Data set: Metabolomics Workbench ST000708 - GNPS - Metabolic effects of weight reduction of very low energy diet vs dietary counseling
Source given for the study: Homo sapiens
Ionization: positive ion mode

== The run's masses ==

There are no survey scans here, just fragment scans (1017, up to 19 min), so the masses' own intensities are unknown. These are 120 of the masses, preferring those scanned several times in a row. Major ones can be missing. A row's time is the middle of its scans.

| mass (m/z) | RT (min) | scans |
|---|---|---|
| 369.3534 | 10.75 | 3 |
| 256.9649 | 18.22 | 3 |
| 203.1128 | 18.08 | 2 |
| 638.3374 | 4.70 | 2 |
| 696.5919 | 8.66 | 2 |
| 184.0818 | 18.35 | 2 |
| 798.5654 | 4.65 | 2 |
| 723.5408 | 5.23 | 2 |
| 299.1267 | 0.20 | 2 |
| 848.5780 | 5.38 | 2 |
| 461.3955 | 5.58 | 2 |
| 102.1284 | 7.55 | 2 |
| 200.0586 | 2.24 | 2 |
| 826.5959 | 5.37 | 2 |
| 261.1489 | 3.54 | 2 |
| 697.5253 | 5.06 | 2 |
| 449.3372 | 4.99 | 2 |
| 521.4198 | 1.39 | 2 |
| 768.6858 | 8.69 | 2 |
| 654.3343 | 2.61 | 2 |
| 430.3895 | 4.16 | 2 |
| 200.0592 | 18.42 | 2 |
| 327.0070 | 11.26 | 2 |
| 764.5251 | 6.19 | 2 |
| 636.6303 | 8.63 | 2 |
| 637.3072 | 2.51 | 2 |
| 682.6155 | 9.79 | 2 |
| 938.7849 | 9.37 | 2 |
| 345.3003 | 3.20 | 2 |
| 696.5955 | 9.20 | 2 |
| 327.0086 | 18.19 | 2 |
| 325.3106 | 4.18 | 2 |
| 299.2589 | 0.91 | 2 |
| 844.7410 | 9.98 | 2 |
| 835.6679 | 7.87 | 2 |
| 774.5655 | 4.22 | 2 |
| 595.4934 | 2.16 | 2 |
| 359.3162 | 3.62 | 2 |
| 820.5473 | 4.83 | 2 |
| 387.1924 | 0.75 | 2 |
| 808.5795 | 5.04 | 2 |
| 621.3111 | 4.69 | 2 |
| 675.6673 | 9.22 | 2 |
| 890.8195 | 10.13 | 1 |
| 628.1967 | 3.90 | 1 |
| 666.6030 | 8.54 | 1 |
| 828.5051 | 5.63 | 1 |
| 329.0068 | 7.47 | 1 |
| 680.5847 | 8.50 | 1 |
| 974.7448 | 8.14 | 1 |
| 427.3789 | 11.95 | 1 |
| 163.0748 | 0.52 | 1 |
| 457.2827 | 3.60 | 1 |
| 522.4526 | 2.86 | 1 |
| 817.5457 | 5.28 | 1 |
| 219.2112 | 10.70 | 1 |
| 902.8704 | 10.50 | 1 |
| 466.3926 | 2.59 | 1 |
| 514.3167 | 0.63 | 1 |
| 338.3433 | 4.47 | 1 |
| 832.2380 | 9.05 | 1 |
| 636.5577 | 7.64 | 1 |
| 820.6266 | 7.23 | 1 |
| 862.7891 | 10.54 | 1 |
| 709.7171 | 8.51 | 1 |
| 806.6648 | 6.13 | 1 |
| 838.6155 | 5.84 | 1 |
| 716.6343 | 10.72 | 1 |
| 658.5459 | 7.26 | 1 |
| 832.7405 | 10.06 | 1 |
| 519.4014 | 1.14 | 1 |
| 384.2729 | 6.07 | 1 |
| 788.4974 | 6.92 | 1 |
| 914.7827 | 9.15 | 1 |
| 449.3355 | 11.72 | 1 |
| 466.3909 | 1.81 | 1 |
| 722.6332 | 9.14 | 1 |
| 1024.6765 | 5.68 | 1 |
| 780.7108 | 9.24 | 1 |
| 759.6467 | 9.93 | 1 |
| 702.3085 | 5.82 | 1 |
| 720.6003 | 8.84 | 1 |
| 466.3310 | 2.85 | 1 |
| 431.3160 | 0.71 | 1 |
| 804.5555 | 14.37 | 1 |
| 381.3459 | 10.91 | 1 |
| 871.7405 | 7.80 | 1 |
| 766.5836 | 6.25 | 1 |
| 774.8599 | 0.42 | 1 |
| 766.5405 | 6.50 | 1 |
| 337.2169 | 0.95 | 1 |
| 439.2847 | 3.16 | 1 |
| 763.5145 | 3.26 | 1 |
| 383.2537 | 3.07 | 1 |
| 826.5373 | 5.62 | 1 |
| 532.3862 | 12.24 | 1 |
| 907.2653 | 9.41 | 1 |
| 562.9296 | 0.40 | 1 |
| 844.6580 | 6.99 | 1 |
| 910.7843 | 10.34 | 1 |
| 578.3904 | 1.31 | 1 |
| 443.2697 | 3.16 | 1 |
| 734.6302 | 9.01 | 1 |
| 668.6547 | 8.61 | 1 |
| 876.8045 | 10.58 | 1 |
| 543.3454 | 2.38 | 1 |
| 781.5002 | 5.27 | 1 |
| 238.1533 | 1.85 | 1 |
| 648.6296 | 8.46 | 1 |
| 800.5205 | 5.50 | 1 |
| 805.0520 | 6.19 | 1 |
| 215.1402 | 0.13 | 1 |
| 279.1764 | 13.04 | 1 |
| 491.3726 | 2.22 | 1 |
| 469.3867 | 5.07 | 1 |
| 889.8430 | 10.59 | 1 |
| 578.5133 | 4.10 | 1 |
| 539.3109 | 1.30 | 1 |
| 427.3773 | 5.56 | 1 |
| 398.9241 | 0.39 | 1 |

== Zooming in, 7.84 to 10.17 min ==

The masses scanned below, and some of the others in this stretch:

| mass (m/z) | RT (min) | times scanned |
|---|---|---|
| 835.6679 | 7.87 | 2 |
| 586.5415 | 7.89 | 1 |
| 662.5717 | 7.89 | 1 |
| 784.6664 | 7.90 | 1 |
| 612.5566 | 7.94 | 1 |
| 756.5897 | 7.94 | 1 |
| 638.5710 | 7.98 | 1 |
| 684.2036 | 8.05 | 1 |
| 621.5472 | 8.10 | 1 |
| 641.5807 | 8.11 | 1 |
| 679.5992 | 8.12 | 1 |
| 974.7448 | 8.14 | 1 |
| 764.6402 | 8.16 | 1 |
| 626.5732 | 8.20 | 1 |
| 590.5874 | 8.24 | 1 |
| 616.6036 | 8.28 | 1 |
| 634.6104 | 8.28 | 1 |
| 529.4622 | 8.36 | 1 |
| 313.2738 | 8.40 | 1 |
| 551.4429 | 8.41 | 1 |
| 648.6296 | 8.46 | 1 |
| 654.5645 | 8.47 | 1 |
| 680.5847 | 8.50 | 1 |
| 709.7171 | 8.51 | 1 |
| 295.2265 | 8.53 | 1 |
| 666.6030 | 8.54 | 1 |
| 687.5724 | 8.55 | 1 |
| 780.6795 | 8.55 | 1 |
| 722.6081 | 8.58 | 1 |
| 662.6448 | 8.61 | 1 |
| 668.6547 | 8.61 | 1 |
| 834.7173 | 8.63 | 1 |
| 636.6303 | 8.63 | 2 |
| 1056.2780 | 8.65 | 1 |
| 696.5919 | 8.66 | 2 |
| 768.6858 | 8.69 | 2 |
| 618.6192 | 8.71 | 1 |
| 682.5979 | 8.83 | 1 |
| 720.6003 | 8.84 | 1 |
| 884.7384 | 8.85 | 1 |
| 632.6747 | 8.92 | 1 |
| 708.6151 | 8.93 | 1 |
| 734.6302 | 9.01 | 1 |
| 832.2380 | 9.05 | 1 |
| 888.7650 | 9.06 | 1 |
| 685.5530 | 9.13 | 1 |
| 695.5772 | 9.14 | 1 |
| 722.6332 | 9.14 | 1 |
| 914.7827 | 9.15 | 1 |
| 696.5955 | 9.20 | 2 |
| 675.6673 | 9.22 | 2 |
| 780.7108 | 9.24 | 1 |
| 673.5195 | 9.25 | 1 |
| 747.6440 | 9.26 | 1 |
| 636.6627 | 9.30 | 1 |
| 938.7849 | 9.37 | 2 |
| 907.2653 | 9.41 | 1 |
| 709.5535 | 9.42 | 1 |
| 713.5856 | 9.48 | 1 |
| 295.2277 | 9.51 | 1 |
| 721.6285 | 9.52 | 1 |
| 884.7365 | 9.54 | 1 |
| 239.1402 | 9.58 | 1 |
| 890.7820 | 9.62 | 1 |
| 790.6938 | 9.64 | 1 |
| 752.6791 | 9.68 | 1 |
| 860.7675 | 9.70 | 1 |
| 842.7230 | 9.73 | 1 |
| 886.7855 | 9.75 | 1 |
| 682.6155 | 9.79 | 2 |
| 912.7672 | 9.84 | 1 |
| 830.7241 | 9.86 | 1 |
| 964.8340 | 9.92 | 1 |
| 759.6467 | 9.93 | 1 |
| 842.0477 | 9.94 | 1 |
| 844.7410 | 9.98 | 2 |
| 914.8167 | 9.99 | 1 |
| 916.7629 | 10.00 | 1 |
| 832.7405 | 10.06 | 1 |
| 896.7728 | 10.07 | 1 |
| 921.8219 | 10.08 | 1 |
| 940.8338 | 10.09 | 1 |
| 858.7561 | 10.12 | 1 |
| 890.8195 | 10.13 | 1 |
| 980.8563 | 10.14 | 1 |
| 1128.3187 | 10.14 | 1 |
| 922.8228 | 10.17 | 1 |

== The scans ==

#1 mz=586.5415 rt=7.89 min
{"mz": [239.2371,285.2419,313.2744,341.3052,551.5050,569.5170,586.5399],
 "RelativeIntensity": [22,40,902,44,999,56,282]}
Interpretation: Level 3: DG 16:0_16:0 | C35H68O5 | [M+NH4]+.
Peak formulas, by exact mass: 586.5399: precursor; 569.5170: C35H69O5+ loss of NH3; 551.5050: C35H67O4+ loss of H2O + NH3; 341.3052: C21H41O3+; 313.2744: C19H37O3+

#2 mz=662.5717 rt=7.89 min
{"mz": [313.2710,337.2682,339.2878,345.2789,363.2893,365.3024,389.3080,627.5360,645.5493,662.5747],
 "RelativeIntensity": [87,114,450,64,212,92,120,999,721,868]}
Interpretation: Lipid: DG 18:1_20:3 (C41H72O5, [M+NH4]+). Chain lengths come from the fragments; sn-positions and double-bond positions are open.
Peak formulas, by exact mass: 662.5747: precursor; 627.5360: C41H71O4+ loss of H2O + NH3; 363.2893: C23H39O3+; 345.2789: C23H37O2+; 339.2878: C21H39O3+

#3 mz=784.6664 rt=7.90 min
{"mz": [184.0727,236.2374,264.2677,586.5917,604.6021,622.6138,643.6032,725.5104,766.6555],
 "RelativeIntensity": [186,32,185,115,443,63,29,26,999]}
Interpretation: Likely formula C46H89NO8 ([M+H]+, ion C46H90NO8+). Likely class: Sphingolipids.
Peak formulas, by exact mass: 766.6555: C46H88NO7+ loss of H2O; 622.6138: C40H80NO3+ loss of C6H10O5; 604.6021: C40H78NO2+ loss of C6H12O6; 586.5917: C40H76NO+ loss of C6H14O7; 264.2677: C18H34N+

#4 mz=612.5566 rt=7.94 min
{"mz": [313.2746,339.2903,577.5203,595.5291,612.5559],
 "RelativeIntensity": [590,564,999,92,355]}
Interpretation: Fragments are those of a diacylglycerol. Mass fits DG 16:0_18:1, C37H70O5, as [M+NH4]+. Chain lengths come from the fragments; sn-positions and double-bond positions are open.
Peak formulas, by exact mass: 612.5559: precursor; 595.5291: C37H71O5+ loss of NH3; 577.5203: C37H69O4+ loss of H2O + NH3; 339.2903: C21H39O3+; 313.2746: C19H37O3+

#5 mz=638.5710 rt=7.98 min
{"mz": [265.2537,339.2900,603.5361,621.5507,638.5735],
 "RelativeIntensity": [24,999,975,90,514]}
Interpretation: [M+NH4]+ of DG 18:1_18:1, C39H72O5 (rule-based lipid annotation). Double-bond positions are not determined.
Peak formulas, by exact mass: 638.5735: precursor; 603.5361: C39H71O4+ loss of H2O + NH3; 339.2900: C21H39O3+

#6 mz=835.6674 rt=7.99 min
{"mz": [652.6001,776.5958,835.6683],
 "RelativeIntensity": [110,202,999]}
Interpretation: [M+Na]+ of SM 42:2;O2, C47H93N2O6P.
Peak formulas, by exact mass: 835.6683: precursor; 776.5958: C44H84NNaO6P+ loss of C3H9N

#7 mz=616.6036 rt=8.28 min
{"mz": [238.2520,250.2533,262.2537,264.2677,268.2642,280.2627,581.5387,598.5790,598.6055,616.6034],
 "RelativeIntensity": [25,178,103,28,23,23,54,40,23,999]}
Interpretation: Tentatively the lipid Cer 41:2;O2 (C41H79NO3, [M+H-H2O]+). A better scan would help confirm this.
Peak formulas, by exact mass: 616.6034: precursor; 280.2627: C18H34NO+; 268.2642: C17H34NO+; 264.2677: C18H34N+; 262.2537: C18H32N+; 250.2533: C17H32N+; 238.2520: C16H32N+

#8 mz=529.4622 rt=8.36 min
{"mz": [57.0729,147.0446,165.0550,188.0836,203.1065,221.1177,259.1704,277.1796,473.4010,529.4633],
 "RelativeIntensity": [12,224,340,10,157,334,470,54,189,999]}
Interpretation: [M+H]+ of C35H60O3; a weak lead is CCCCCCCCCCCCCCCCCCOC(=O)C=Cc1cc(C(C)(C)C)c(O)c(C(C)(C)C)c1 or something close to it. Likely class: Fatty Acyls.
Peak formulas, by exact mass: 529.4633: precursor; 473.4010: C31H53O3+ loss of C4H8; 277.1796: C17H25O3+; 259.1704: C17H23O2+; 221.1177: C13H17O3+; 203.1065: C13H15O2+; 165.0550: C9H9O3+; 147.0446: C9H7O2+

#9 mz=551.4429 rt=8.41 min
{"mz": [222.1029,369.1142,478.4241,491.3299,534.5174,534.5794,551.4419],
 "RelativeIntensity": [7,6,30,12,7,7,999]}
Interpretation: Elutes with scan 8, and the two masses fit one molecule, C35H60O3, as [M+H]+ there and [M+Na]+ here. That would make the ion C35H60NaO3+.

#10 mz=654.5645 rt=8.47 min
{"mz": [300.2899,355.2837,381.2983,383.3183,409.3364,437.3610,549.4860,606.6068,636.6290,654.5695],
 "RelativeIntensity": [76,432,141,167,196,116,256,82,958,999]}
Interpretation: The ion is C39H76NO6+. A better scan would help confirm this.

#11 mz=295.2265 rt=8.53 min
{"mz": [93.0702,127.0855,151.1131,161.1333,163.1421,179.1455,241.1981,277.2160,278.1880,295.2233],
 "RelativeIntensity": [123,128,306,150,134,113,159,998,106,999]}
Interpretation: Precursor loses H2O to 277.2160. Fragments with one fitting formula: 161.1333 C12H17+, 93.0702 C7H9+. No formula scored well. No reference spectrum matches.

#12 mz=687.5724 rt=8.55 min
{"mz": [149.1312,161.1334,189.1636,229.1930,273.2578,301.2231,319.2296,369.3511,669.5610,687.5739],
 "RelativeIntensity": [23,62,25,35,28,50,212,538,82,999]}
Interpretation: Precursor loses H2O to 669.5610. Fragments with one fitting formula: 161.1334 C12H17+. Ranked ion formulas (unconfirmed): C39H79N2O5S+ 0.10. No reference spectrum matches.

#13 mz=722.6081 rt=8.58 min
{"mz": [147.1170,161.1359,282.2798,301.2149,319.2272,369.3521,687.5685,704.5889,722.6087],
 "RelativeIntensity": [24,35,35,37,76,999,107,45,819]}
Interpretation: [M+NH4]+ of CE 20:4;O2, C47H76O4.
Peak formulas, by exact mass: 722.6087: precursor; 687.5685: C47H75O3+ loss of H2O + NH3; 369.3521: C27H45+; 319.2272: C20H31O3+

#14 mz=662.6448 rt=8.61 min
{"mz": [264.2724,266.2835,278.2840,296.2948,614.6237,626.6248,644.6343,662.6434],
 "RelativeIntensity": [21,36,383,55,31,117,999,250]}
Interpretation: Tentatively the lipid Cer 43:2;O2 (C43H83NO3, [M+H]+).
Peak formulas, by exact mass: 662.6434: precursor; 644.6343: C43H82NO2+ loss of H2O; 626.6248: C43H80NO+ loss of 2 H2O; 296.2948: C19H38NO+; 278.2840: C19H36N+

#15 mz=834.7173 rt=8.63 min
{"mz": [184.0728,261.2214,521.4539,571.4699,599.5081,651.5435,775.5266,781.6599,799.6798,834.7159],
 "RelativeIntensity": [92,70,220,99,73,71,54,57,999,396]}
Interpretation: Ion formula probably C51H96NO7+.
Peak formulas, by exact mass: 834.7159: precursor; 799.6798: C51H91O6+ loss of H2O + NH3; 521.4539: C33H61O4+; 261.2214: C18H29O+

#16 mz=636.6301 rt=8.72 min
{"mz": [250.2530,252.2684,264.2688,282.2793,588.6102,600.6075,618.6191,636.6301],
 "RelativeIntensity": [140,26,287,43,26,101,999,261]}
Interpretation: Tentatively the lipid Cer 41:1;O2 (C41H81NO3, [M+H]+).
Peak formulas, by exact mass: 636.6301: precursor; 618.6191: C41H80NO2+ loss of H2O; 600.6075: C41H78NO+ loss of 2 H2O; 282.2793: C18H36NO+; 264.2688: C18H34N+; 250.2530: C17H32N+

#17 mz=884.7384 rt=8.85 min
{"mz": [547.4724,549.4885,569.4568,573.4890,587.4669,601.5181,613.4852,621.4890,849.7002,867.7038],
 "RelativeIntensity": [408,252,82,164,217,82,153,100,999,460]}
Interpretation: Ion formula probably C55H98NO7+.
Peak formulas, by exact mass: 867.7038: C55H95O7+ loss of NH3; 849.7002: C55H93O6+ loss of H2O + NH3; 613.4852: C39H65O5+; 601.5181: C39H69O4+; 587.4669: C37H63O5+; 573.4890: C37H65O4+; 569.4568: C37H61O4+; 549.4885: C35H65O4+; 547.4724: C35H63O4+

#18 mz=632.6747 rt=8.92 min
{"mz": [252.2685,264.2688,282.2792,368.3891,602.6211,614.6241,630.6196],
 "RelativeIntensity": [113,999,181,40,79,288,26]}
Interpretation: Ranked ion formulas (unconfirmed): C43H86NO+ 0.26. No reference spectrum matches.

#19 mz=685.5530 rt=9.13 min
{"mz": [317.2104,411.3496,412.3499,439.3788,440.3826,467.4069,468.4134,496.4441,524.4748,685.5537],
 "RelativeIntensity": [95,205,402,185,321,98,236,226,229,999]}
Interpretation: Ion formula probably C45H74NaO3+. This ion alone may not settle the call.

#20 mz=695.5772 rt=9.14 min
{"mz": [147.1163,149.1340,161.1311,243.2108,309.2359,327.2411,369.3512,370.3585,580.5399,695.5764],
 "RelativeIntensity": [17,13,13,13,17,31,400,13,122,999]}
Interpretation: Likely the lipid CE 20:4 (C47H76O2, [M+Na]+). A better scan would help confirm this.
Peak formulas, by exact mass: 695.5764: precursor; 147.1163: C11H15+

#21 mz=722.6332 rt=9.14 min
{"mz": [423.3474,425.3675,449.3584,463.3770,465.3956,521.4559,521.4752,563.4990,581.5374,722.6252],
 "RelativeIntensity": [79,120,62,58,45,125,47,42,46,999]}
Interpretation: Ion formula probably C44H84NO6+.
Peak formulas, by exact mass: 722.6252: precursor; 521.4559: C33H61O4+; 465.3956: C29H53O4+; 463.3770: C29H51O4+; 423.3474: C26H47O4+

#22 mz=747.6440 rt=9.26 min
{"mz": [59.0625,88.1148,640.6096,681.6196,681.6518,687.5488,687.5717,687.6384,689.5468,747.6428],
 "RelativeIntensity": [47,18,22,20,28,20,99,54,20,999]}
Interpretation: Ion formula probably C42H88N2O6P+. A better scan would help confirm this.

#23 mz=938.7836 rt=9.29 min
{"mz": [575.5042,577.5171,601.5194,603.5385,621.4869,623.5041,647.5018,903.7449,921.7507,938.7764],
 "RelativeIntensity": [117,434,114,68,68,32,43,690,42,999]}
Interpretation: Ion formula probably C59H104NO7+.
Peak formulas, by exact mass: 938.7764: precursor; 921.7507: C59H101O7+ loss of NH3; 903.7449: C59H99O6+ loss of H2O + NH3; 623.5041: C41H67O4+; 621.4869: C41H65O4+; 601.5194: C39H69O4+; 577.5171: C37H69O4+; 575.5042: C37H67O4+

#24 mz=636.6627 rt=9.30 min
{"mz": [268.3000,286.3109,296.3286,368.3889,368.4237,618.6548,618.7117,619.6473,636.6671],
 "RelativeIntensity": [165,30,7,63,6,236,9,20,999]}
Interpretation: [M+H]+ of C42H85NO2; a weak lead is N-[(2S,3R)-3-hydroxyoctadecan-2-yl]tetracosanamide, CCCCCCCCCCCCCCCCCCCCCCCC(=O)NC(C)C(O)CCCCCCCCCCCCCCC or something close to it.
Peak formulas, by exact mass: 636.6671: precursor; 618.6548: C42H84NO+ loss of H2O; 368.3889: C24H50NO+; 286.3109: C18H40NO+; 268.3000: C18H38N+

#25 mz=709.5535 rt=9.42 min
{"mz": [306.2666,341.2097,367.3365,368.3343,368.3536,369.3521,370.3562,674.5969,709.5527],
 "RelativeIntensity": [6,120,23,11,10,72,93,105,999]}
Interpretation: Likely the lipid CE 20:5;O (C47H74O3, [M+Na]+). This ion alone may not settle the call.
Peak formulas, by exact mass: 709.5527: precursor; 369.3521: C27H45+; 367.3365: C27H43+

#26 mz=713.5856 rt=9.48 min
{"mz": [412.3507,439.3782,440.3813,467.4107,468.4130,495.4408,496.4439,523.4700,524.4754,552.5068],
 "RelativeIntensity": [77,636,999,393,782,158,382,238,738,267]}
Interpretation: The ion is C47H78NaO3+. This ion alone may not settle the call. Some main peaks are unassigned, so the spectrum may be mixed.

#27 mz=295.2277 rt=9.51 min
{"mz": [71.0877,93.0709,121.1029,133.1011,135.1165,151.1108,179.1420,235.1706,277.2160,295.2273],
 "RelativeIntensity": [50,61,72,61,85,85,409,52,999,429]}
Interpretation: Likely formula C18H30O3 ([M+H]+, ion C18H31O3+). A better scan would help confirm this.
Peak formulas, by exact mass: 295.2273: precursor; 277.2160: C18H29O2+ loss of H2O; 235.1706: C15H23O2+ loss of C3H8O; 135.1165: C10H15+ loss of C8H16O3; 133.1011: C10H13+ loss of C8H18O3; 93.0709: C7H9+

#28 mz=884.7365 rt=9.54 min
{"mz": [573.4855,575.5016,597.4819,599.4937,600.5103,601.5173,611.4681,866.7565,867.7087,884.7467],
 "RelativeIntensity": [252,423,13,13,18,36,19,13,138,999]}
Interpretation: Ion formula probably C55H98NO7+.
Peak formulas, by exact mass: 867.7087: C55H95O7+ loss of NH3; 611.4681: C39H63O5+; 601.5173: C39H69O4+; 575.5016: C37H67O4+; 573.4855: C37H65O4+

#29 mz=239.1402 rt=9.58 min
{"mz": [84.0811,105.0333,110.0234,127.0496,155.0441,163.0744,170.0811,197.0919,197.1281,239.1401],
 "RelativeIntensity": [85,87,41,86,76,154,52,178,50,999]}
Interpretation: Precursor loses C2H2O to 197.1281, C3H6 to 197.0919. Fragments with one fitting formula: 127.0496 C5H7N2O2+, 110.0234 C5H4NO2+, 84.0811 C5H10N+. Commonly read as 84.0811 (lysine or pipecolate immonium), though other structures fit. No formula scored well. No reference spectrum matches.

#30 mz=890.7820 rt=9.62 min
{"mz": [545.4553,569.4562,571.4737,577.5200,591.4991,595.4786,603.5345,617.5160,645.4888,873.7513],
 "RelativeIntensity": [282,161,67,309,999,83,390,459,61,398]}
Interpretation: Ion formula probably C55H104NO7+.
Peak formulas, by exact mass: 873.7513: C55H101O7+ loss of NH3; 617.5160: C39H69O5+; 603.5345: C39H71O4+; 591.4991: C37H67O5+; 577.5200: C37H69O4+; 545.4553: C35H61O4+

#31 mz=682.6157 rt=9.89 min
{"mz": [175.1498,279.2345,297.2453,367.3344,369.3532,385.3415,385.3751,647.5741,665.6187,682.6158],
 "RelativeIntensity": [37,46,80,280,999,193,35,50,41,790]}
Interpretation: [M+NH4]+ of CE 18:2;O, C45H76O3. A better scan would help confirm this.
Peak formulas, by exact mass: 682.6158: precursor; 647.5741: C45H75O2+ loss of H2O + NH3; 369.3532: C27H45+; 367.3344: C27H43+

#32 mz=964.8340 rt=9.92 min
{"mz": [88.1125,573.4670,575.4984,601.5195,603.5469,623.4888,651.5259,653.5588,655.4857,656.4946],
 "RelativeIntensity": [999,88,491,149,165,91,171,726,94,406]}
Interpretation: Ion formula probably C62H110NO6+.
Peak formulas, by exact mass: 651.5259: C42H69NO4+•; 601.5195: C39H69O4+

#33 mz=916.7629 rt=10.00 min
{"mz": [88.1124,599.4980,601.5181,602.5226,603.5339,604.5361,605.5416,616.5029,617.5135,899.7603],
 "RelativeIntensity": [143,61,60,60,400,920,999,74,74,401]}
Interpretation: Ion formula probably C56H102NO8+.

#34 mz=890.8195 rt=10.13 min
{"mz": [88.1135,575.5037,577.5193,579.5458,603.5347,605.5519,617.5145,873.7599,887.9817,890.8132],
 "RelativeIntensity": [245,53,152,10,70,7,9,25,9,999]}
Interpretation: The ion is C56H108NO6+. Likely class: Glycerolipids. A better scan would help confirm this.
Peak formulas, by exact mass: 890.8132: precursor; 603.5347: C39H71O4+; 577.5193: C37H69O4+; 575.5037: C37H67O4+

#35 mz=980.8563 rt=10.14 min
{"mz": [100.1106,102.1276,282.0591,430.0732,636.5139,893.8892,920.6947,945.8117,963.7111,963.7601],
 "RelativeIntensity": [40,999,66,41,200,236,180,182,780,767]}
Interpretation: Ion formula probably C63H112NO6+. The selected precursor is its M+2 isotope peak.

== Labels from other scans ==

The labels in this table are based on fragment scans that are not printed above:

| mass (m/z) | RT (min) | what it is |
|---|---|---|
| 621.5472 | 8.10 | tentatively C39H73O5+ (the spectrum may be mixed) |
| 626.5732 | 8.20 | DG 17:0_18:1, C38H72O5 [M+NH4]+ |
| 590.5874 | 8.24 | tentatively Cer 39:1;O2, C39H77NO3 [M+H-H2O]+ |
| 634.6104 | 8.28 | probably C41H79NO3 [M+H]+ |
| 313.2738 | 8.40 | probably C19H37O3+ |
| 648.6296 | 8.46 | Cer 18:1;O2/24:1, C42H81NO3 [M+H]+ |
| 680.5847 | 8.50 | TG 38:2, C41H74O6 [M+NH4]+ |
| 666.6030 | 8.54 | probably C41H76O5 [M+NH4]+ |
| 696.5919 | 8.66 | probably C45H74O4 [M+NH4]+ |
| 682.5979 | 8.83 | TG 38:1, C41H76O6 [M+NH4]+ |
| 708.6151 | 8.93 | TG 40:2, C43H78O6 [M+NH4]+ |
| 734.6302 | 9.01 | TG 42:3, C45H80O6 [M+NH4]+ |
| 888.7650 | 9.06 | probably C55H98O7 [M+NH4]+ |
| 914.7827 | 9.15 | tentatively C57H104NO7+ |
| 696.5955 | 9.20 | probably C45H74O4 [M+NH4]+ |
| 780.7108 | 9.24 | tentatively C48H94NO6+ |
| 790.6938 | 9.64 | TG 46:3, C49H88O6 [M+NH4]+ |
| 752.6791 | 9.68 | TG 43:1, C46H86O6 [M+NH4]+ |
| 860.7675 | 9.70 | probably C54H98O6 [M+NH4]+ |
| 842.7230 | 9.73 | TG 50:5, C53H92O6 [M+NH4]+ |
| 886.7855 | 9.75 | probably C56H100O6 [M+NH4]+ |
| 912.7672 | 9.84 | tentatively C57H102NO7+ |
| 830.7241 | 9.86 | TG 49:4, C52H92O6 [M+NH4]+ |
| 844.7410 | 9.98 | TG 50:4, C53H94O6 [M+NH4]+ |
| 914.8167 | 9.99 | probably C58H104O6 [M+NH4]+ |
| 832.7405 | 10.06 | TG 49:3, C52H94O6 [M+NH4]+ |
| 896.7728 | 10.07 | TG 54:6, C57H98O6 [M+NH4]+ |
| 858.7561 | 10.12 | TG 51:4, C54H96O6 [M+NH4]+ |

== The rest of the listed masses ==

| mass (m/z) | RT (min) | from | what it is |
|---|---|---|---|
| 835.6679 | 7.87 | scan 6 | SM 42:2;O2, C47H93N2O6P [M+Na]+ |
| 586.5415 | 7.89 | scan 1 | DG 16:0_16:0, C35H68O5 [M+NH4]+ |
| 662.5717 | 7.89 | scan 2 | DG 18:1_20:3, C41H72O5 [M+NH4]+ |
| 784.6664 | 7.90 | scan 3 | probably C46H89NO8 [M+H]+ |
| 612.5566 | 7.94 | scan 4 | DG 16:0_18:1, C37H70O5 [M+NH4]+ |
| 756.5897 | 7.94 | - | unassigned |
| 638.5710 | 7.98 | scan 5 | DG 18:1_18:1, C39H72O5 [M+NH4]+ |
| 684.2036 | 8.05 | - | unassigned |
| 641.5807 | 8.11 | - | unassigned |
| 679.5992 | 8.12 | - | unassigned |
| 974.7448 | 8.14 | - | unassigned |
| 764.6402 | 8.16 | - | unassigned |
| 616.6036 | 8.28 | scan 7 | tentatively Cer 41:2;O2, C41H79NO3 [M+H-H2O]+ |
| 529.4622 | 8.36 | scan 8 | tentatively CCCCCCCCCCCCCCCCCCOC(=O)C=Cc1cc(C(C)(C)C)c(O)c(C(C)(C)C)c1 or an isomer, C35H60O3 [M+H]+, usually a lab contaminant |
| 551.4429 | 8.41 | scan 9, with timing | probably [M+Na]+ of the molecule that gives 529.4622 (C35H60O3), usually a lab contaminant |
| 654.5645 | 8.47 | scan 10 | probably C39H76NO6+ |
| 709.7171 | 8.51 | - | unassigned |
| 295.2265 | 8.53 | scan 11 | unassigned |
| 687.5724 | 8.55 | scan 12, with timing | probably [M+H-H2O]+ of the molecule that gives 722.6081 (CE 20:4;O2) |
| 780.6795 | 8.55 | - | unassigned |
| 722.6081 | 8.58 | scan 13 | CE 20:4;O2, C47H76O4 [M+NH4]+ |
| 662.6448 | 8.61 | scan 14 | tentatively Cer 43:2;O2, C43H83NO3 [M+H]+ |
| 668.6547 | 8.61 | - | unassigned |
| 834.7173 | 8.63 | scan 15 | tentatively C51H96NO7+ |
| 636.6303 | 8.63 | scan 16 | tentatively Cer 41:1;O2, C41H81NO3 [M+H]+ |
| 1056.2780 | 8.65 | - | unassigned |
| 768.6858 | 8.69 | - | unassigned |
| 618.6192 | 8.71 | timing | probably [M+H-H2O]+ of the molecule that gives 636.6303 (tentatively Cer 41:1;O2) |
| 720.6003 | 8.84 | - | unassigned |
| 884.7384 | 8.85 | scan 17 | tentatively C55H98NO7+ |
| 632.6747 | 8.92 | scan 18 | unassigned |
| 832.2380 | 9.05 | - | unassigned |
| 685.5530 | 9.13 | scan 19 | tentatively C45H74NaO3+ |
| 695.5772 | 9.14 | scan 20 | likely CE 20:4, C47H76O2 [M+Na]+ |
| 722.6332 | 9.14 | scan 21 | tentatively C44H84NO6+ |
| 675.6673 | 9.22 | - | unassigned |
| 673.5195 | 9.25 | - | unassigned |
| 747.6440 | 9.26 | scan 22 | tentatively C42H88N2O6P+ |
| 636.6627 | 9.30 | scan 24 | tentatively N-[(2S,3R)-3-hydroxyoctadecan-2-yl]tetracosanamide or an isomer, C42H85NO2 [M+H]+ |
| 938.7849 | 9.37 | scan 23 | tentatively C59H104NO7+ |
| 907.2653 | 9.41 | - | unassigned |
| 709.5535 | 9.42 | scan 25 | likely CE 20:5;O, C47H74O3 [M+Na]+ |
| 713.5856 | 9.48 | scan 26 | probably C47H78NaO3+ (the spectrum may be mixed) |
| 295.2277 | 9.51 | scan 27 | probably C18H30O3 [M+H]+ |
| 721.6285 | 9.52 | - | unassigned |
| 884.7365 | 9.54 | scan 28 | tentatively C55H98NO7+ |
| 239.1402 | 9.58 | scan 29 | unassigned |
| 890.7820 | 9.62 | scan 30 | tentatively C55H104NO7+ |
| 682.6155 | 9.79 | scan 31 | likely CE 18:2;O, C45H76O3 [M+NH4]+ |
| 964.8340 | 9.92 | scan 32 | tentatively C62H110NO6+ |
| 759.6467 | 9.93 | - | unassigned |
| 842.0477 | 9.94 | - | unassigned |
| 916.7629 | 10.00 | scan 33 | tentatively C56H102NO8+ |
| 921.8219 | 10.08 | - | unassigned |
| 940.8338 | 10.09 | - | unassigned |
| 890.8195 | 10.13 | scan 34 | probably C56H108NO6+ |
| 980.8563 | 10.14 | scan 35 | perhaps an isotope peak of C63H112NO6+ |
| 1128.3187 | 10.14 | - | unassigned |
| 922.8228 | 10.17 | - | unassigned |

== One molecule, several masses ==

- At 8.36 min, 2 masses probably come from one molecule, tentatively CCCCCCCCCCCCCCCCCCOC(=O)C=Cc1cc(C(C)(C)C)c(O)c(C(C)(C)C)c1 or an isomer (C35H60O3), usually a lab contaminant: 529.4622 [M+H]+ and 551.4429 [M+Na]+.
- At 8.58 min, 2 masses probably come from one molecule, CE 20:4;O2 (C47H76O4): 722.6081 [M+NH4]+ and 687.5724 [M+H-H2O]+.
- At 8.63 min, 2 masses probably come from one molecule, tentatively Cer 41:1;O2 (C41H81NO3): 636.6303 [M+H]+ and 618.6192 [M+H-H2O]+.